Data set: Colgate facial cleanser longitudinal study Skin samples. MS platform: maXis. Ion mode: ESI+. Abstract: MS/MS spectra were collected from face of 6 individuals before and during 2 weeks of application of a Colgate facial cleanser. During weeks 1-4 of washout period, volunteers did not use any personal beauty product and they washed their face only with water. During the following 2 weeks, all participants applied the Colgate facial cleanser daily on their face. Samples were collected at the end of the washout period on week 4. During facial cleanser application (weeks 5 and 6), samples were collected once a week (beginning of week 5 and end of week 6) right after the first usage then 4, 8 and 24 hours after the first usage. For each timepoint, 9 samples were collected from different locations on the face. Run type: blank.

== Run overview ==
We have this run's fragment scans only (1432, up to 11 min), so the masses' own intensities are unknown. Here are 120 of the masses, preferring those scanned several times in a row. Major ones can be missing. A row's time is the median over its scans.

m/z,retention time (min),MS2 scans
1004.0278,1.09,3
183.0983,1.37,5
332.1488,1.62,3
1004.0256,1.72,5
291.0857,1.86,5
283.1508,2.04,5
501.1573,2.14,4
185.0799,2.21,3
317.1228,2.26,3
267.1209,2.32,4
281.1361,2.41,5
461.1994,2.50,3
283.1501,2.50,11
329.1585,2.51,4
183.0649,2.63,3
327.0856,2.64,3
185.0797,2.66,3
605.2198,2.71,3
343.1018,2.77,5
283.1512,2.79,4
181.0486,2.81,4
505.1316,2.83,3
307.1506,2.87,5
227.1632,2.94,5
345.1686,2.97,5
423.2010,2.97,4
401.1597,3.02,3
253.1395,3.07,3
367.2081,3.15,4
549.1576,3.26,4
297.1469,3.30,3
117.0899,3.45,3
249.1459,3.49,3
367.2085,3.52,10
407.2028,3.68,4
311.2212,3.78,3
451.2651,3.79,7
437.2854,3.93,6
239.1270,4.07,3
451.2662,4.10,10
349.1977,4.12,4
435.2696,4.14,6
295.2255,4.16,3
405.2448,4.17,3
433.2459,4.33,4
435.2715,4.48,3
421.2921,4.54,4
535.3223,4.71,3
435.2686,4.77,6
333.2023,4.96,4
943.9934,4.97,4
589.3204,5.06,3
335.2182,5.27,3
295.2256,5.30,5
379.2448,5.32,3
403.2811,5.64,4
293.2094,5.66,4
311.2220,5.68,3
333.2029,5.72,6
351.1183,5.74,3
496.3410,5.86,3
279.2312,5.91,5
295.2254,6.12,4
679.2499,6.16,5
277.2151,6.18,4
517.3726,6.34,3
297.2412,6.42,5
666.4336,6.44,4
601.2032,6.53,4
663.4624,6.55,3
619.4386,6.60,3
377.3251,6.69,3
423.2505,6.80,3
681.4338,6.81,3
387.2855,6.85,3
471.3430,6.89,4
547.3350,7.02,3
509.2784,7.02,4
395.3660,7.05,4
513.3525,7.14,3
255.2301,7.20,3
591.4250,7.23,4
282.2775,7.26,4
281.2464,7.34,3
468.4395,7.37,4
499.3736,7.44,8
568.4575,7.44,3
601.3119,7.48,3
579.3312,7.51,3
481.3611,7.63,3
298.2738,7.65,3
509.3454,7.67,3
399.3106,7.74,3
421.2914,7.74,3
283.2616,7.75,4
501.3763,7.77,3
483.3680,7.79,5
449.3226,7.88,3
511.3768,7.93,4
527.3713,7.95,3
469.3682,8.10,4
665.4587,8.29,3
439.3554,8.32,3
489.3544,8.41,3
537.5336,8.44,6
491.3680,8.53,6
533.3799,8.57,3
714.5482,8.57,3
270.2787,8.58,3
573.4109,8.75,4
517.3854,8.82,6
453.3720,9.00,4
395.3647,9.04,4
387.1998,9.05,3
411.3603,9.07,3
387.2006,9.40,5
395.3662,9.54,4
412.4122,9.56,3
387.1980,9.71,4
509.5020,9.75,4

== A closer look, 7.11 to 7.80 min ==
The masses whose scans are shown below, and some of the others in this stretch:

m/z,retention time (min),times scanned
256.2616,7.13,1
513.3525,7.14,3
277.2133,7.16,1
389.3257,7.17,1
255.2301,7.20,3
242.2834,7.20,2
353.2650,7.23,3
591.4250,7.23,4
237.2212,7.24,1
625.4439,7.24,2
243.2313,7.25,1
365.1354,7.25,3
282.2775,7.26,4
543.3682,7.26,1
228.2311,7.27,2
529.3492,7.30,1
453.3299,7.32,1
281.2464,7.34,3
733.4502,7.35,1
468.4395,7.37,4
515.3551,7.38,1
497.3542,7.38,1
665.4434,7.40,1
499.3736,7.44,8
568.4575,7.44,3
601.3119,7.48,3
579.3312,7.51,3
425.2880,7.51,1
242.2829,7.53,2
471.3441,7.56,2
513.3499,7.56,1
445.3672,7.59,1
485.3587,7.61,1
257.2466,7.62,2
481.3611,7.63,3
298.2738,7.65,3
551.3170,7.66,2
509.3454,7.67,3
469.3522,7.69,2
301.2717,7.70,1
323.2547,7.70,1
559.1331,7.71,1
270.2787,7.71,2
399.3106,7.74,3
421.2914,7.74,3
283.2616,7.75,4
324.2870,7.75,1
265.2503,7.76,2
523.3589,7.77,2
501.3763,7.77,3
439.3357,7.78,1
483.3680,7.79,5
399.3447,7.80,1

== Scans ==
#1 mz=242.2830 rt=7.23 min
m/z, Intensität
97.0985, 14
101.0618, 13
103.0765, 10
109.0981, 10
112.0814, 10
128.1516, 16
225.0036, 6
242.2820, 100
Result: Ion formula probably C16H36N+.

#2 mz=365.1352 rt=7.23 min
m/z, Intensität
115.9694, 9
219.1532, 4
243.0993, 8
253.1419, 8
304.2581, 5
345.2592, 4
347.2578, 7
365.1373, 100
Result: Ion formula probably C20H22NaO5+. This ion alone may not settle the call.

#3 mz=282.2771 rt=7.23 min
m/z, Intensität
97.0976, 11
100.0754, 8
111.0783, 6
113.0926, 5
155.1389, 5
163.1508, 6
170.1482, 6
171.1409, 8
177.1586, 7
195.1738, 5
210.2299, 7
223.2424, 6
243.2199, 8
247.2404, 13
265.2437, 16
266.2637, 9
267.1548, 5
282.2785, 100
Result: Ion formula C18H36NO+; adduct and structure open. This scan alone may not settle the call.

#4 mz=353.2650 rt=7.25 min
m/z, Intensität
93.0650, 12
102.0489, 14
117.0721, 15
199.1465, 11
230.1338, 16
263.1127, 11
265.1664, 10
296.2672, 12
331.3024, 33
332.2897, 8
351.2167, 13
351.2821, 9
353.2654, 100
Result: Ion formula C19H38NaO4+; adduct and structure open. This ion alone may not settle the call.

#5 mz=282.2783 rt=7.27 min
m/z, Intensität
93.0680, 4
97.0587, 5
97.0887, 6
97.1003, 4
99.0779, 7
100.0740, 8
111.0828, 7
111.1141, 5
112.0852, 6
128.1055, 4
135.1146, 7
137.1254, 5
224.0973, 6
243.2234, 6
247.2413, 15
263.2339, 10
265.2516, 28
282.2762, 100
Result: Ion C18H36NO+, likely [M+H]+ of C18H35NO; structure open.

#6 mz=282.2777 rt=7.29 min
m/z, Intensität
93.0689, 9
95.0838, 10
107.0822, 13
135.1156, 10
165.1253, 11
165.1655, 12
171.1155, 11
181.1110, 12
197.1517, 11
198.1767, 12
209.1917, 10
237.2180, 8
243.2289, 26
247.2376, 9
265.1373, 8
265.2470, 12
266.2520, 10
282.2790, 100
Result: Ion formula C18H36NO+; adduct and structure open. This scan alone may not settle the call.

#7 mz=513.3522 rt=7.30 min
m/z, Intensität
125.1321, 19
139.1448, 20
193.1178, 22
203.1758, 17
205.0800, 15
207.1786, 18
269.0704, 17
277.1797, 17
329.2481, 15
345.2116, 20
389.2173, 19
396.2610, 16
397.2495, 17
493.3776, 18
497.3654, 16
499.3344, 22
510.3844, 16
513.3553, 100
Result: Ion formula probably C30H50NaO5+. This scan alone may not settle the call. Some main peaks are unassigned, so the spectrum may be mixed.

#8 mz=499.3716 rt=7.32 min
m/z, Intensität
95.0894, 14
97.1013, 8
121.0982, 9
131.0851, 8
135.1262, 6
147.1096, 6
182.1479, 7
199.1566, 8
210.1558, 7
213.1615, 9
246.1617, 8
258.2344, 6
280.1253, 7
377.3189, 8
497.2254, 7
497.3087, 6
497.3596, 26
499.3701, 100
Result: Small ions: 131.0851 C10H11+, 97.1013 C7H13+. Formula: undetermined. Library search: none.

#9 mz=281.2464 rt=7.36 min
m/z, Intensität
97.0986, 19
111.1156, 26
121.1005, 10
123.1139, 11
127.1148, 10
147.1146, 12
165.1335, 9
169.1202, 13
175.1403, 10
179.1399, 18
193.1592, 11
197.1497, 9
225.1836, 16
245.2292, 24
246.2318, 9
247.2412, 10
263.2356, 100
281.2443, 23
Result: Ion formula C18H33O2+; adduct and structure open.
Peak formulas, by exact mass: 111.1156 C8H15+ loss of C10H18O2 | 121.1005 C9H13+ loss of C9H20O2 | 193.1592 C13H21O+ loss of C5H12O | 225.1836 C14H25O2+ loss of C4H8 | 263.2356 C18H31O+ loss of H2O | 281.2443 C18H33O2+ (precursor)

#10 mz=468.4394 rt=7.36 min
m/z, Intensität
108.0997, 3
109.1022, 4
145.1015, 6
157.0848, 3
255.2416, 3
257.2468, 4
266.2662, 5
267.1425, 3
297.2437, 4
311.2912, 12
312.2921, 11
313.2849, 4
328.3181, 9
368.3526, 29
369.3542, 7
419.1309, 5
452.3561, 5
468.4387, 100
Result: Ion formula probably C29H58NO3+.

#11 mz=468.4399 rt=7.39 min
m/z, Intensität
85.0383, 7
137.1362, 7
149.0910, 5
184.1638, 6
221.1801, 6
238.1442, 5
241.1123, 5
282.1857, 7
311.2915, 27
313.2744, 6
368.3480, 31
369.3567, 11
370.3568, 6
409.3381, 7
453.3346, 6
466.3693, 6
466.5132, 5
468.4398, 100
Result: Ion formula probably C29H58NO3+.

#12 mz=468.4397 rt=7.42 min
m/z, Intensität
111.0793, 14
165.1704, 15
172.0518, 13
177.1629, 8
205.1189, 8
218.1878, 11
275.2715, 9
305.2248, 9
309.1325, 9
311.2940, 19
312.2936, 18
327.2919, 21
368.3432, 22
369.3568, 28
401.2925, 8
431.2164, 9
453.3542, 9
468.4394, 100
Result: Ion formula probably C29H58NO3+.

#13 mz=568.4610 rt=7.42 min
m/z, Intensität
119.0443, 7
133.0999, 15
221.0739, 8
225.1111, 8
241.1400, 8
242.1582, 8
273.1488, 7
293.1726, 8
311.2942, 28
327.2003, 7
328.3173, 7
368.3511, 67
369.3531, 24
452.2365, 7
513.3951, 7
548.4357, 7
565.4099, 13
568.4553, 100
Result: Ion formula probably C33H62NO6+. This scan alone may not settle the call.
Peak formulas, by exact mass: 133.0999 C10H13+ | 225.1111 C12H17O4+ | 273.1488 C17H21O3+ | 293.1726 C17H25O4+ | 311.2942 C20H39O2+ | 368.3511 C23H46NO2+ | 568.4553 C33H62NO6+ (precursor)
Chance of each structure for C33H61NO6 [M+H]+: CCCCCCCCCCCCCCCCCC(=O)OCCN1C(C)(C)CC(OC(=O)CCC(=O)O)CC1(C)C (in silico) 10% | something else 90%

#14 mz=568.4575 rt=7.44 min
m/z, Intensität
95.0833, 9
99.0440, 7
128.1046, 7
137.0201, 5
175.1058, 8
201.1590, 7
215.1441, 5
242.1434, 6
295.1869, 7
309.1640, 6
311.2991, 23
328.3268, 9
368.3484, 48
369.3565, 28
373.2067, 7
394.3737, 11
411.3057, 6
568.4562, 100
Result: Ion formula probably C33H62NO6+. This scan alone may not settle the call.

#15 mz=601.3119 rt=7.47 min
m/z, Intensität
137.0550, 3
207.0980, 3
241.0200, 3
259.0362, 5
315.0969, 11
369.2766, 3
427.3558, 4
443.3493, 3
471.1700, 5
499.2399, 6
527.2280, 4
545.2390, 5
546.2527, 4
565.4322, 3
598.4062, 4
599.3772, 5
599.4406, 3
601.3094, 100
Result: Ion C28H51NaO10P+, likely [M+Na]+ of C28H51O10P; structure open. This scan alone may not settle the call.
Peak formulas, by exact mass: 207.0980 C10H16NaO3+ | 427.3558 C27H48NaO2+ loss of CH3O8P | 443.3493 C27H48NaO3+ loss of CH3O7P | 499.2399 C23H41NaO8P+ loss of C5H10O2 | 601.3094 C28H51NaO10P+ (precursor)

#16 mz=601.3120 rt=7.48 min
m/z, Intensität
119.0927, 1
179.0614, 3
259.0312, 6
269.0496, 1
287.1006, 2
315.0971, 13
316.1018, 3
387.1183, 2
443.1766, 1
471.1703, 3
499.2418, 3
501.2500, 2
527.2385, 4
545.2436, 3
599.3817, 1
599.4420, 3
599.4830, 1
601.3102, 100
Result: Ion C28H51NaO10P+, likely [M+Na]+ of C28H51O10P; structure open. This scan alone may not settle the call.
Peak formulas, by exact mass: 287.1006 C11H21NaO5P+ | 387.1183 C15H25NaO8P+ | 443.1766 C19H33NaO8P+ loss of C9H18O2 | 527.2385 C24H41NaO9P+ loss of C4H10O | 545.2436 C24H43NaO10P+ loss of C4H8 | 601.3102 C28H51NaO10P+ (precursor)

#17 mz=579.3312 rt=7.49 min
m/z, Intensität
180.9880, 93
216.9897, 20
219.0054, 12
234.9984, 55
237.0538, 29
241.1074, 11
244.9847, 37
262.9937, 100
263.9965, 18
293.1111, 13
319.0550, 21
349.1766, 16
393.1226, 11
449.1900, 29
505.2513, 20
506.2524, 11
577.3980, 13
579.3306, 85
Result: Appears at about the same time as scan 15, and the two masses fit one molecule, C28H51O10P, as [M+Na]+ there and [M+H]+ here. So this ion is probably C28H52O10P+.
Peak formulas, by exact mass: 180.9880 C4H6O6P+ | 216.9897 C7H6O6P+ | 219.0054 C7H8O6P+ | 234.9984 C7H8O7P+ | 241.1074 C12H17O5+ | 244.9847 C8H6O7P+ | 262.9937 C8H8O8P+ | 349.1766 C16H30O6P+ | 449.1900 C20H34O9P+ loss of C8H18O | 505.2513 C24H42O9P+ loss of C4H10O | 579.3306 C28H52O10P+ (precursor)
Chance of each structure for C28H51O10P [M+H]+: CCCCOC(=O)CC(C(=O)OCCCC)P(=O)(OCCCC)C(CC(=O)OCCCC)C(=O)OCCCC (in silico) 18% | something else 82%

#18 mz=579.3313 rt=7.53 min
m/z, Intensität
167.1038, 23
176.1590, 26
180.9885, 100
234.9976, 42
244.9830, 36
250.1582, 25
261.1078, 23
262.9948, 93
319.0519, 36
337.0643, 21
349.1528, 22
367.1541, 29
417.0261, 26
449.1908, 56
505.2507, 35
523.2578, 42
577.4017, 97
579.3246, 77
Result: Comes out with scan 15, and the two masses fit one molecule, C28H51O10P, as [M+Na]+ there and [M+H]+ here. So this ion is probably C28H52O10P+.

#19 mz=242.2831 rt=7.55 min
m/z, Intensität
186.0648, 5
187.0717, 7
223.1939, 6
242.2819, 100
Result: Ion formula probably C16H36N+.

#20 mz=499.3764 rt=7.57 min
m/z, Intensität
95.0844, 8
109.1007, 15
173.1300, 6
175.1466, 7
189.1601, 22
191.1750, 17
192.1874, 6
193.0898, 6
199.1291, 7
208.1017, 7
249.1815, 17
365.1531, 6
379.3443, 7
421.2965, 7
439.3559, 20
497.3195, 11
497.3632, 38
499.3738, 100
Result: Ion formula probably C32H51O4+. This scan alone may not settle the call.

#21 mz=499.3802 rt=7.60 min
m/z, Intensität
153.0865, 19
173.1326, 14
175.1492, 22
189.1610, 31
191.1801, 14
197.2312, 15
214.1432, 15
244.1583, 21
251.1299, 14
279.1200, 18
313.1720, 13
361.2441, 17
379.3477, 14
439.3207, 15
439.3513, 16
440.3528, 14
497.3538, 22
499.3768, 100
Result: Ion formula probably C32H51O4+. This scan alone may not settle the call. Some main peaks are unassigned, so the spectrum may be mixed.

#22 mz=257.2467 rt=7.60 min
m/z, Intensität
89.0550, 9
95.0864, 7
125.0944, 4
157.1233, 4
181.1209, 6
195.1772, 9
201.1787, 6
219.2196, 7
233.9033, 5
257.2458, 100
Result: Ion C16H33O2+, likely [M+H]+ of C16H32O2; structure open.

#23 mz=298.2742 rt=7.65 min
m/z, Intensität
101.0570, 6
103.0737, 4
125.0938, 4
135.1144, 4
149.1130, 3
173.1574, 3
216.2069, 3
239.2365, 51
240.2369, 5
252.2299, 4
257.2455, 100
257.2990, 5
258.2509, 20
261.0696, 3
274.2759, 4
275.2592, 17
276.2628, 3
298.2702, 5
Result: Ion formula probably C18H36NO2+. This scan alone may not settle the call.
Peak formulas, by exact mass: 239.2365 C16H31O+ loss of C2H5NO | 257.2455 C16H33O2+ loss of C2H3N | 298.2702 C18H36NO2+ (precursor)

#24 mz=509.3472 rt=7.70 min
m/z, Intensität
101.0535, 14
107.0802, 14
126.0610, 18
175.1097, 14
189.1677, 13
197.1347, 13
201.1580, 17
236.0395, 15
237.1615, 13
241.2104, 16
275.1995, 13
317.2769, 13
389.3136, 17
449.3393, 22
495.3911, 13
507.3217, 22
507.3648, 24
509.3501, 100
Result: Small ions: 107.0802 C3H11N2O2+. Formula: undetermined. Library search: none.

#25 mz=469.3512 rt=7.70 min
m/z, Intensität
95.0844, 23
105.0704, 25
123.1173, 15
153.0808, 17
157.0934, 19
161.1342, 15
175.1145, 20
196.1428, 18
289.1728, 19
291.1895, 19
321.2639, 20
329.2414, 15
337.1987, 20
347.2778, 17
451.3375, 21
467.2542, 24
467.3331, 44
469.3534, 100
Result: Small ions: 123.1173 C9H15+, 105.0704 C8H9+. Formula: undetermined. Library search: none.

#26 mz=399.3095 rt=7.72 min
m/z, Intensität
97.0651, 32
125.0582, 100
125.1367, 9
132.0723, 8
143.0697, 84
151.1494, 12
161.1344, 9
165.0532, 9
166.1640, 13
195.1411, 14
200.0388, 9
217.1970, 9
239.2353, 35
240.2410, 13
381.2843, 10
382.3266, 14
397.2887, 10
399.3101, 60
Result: Ion formula probably C23H43O5+.
Peak formulas, by exact mass: 97.0651 C6H9O+ | 125.0582 C7H9O2+ | 143.0697 C7H11O3+ | 165.0532 C9H9O3+ | 239.2353 C16H31O+ loss of C7H12O4 | 399.3101 C23H43O5+ (precursor)

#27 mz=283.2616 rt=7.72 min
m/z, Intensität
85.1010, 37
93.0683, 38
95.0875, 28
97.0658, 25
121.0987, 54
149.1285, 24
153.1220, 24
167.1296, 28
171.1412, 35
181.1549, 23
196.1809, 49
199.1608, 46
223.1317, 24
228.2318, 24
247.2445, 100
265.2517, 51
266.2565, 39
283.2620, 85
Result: Ion formula probably C18H35O2+. Some main peaks are unassigned, so the spectrum may be mixed.

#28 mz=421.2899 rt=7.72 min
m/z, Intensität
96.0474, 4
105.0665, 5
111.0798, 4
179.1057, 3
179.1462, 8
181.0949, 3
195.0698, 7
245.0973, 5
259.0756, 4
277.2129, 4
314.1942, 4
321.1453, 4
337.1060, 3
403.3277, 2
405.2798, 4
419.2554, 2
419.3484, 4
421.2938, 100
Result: Ion formula probably C23H42NaO5+. This ion alone may not settle the call.

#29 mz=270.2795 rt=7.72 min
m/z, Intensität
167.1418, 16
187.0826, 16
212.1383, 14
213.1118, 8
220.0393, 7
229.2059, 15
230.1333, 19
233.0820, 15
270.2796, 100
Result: Ion formula probably C17H36NO+. This scan alone may not settle the call.

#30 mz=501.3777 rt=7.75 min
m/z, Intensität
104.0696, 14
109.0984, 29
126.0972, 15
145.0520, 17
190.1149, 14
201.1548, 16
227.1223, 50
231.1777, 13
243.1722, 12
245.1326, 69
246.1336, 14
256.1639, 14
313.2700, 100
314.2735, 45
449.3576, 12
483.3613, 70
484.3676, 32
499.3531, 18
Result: Ion formula probably C28H53O7+. This ion alone may not settle the call. Some main peaks are unassigned, so the spectrum may be mixed.

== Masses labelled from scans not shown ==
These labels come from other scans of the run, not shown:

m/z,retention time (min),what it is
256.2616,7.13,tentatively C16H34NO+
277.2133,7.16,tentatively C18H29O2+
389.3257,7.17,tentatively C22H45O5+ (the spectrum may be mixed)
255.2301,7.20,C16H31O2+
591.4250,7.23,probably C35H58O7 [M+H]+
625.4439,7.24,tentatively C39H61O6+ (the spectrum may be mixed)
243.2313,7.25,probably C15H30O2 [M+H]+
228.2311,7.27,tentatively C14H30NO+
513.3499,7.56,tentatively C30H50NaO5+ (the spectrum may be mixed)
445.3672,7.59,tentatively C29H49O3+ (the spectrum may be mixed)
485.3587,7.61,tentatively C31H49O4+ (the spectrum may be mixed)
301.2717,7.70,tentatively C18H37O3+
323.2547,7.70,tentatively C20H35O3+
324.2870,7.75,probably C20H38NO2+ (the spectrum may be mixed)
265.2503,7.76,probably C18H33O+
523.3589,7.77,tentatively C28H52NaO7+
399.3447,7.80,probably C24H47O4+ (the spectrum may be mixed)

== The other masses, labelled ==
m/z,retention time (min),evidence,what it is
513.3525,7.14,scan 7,tentatively C30H50NaO5+ (the spectrum may be mixed)
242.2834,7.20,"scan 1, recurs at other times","tentatively C16H36N+ (perhaps background, or a peak's tail)"
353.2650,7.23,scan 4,probably C19H38NaO4+
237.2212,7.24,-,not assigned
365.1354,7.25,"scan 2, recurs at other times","tentatively C20H22NaO5+ (perhaps background, or a peak's tail)"
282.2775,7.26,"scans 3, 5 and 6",probably C18H35NO [M+H]+
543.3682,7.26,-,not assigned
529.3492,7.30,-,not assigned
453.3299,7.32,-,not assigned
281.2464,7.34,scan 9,C18H33O2+
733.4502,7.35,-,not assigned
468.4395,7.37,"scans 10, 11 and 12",tentatively C29H58NO3+
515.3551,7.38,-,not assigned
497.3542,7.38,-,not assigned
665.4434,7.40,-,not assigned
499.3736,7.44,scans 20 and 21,tentatively C32H51O4+
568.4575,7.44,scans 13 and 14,tentatively C33H62NO6+
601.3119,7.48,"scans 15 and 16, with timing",probably [M+Na]+ of the molecule that gives 579.3312 (C28H51O10P)
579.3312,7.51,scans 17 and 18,probably C28H51O10P [M+H]+
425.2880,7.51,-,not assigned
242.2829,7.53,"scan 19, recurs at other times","tentatively C16H36N+ (perhaps background, or a peak's tail)"
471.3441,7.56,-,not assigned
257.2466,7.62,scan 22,probably C16H32O2 [M+H]+
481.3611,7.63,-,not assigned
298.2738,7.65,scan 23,tentatively C18H36NO2+
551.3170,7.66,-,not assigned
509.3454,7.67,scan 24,not assigned
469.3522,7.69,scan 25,not assigned
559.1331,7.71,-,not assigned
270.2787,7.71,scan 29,tentatively C17H36NO+
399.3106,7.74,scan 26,tentatively C23H43O5+
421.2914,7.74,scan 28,tentatively C23H42NaO5+
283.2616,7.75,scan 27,tentatively C18H35O2+ (the spectrum may be mixed)
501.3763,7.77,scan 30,tentatively C28H53O7+ (the spectrum may be mixed)
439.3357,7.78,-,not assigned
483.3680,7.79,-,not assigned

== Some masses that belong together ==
- At 7.51 min, 2 masses probably come from one molecule, C28H51O10P: 579.3312 [M+H]+ and 601.3119 [M+Na]+.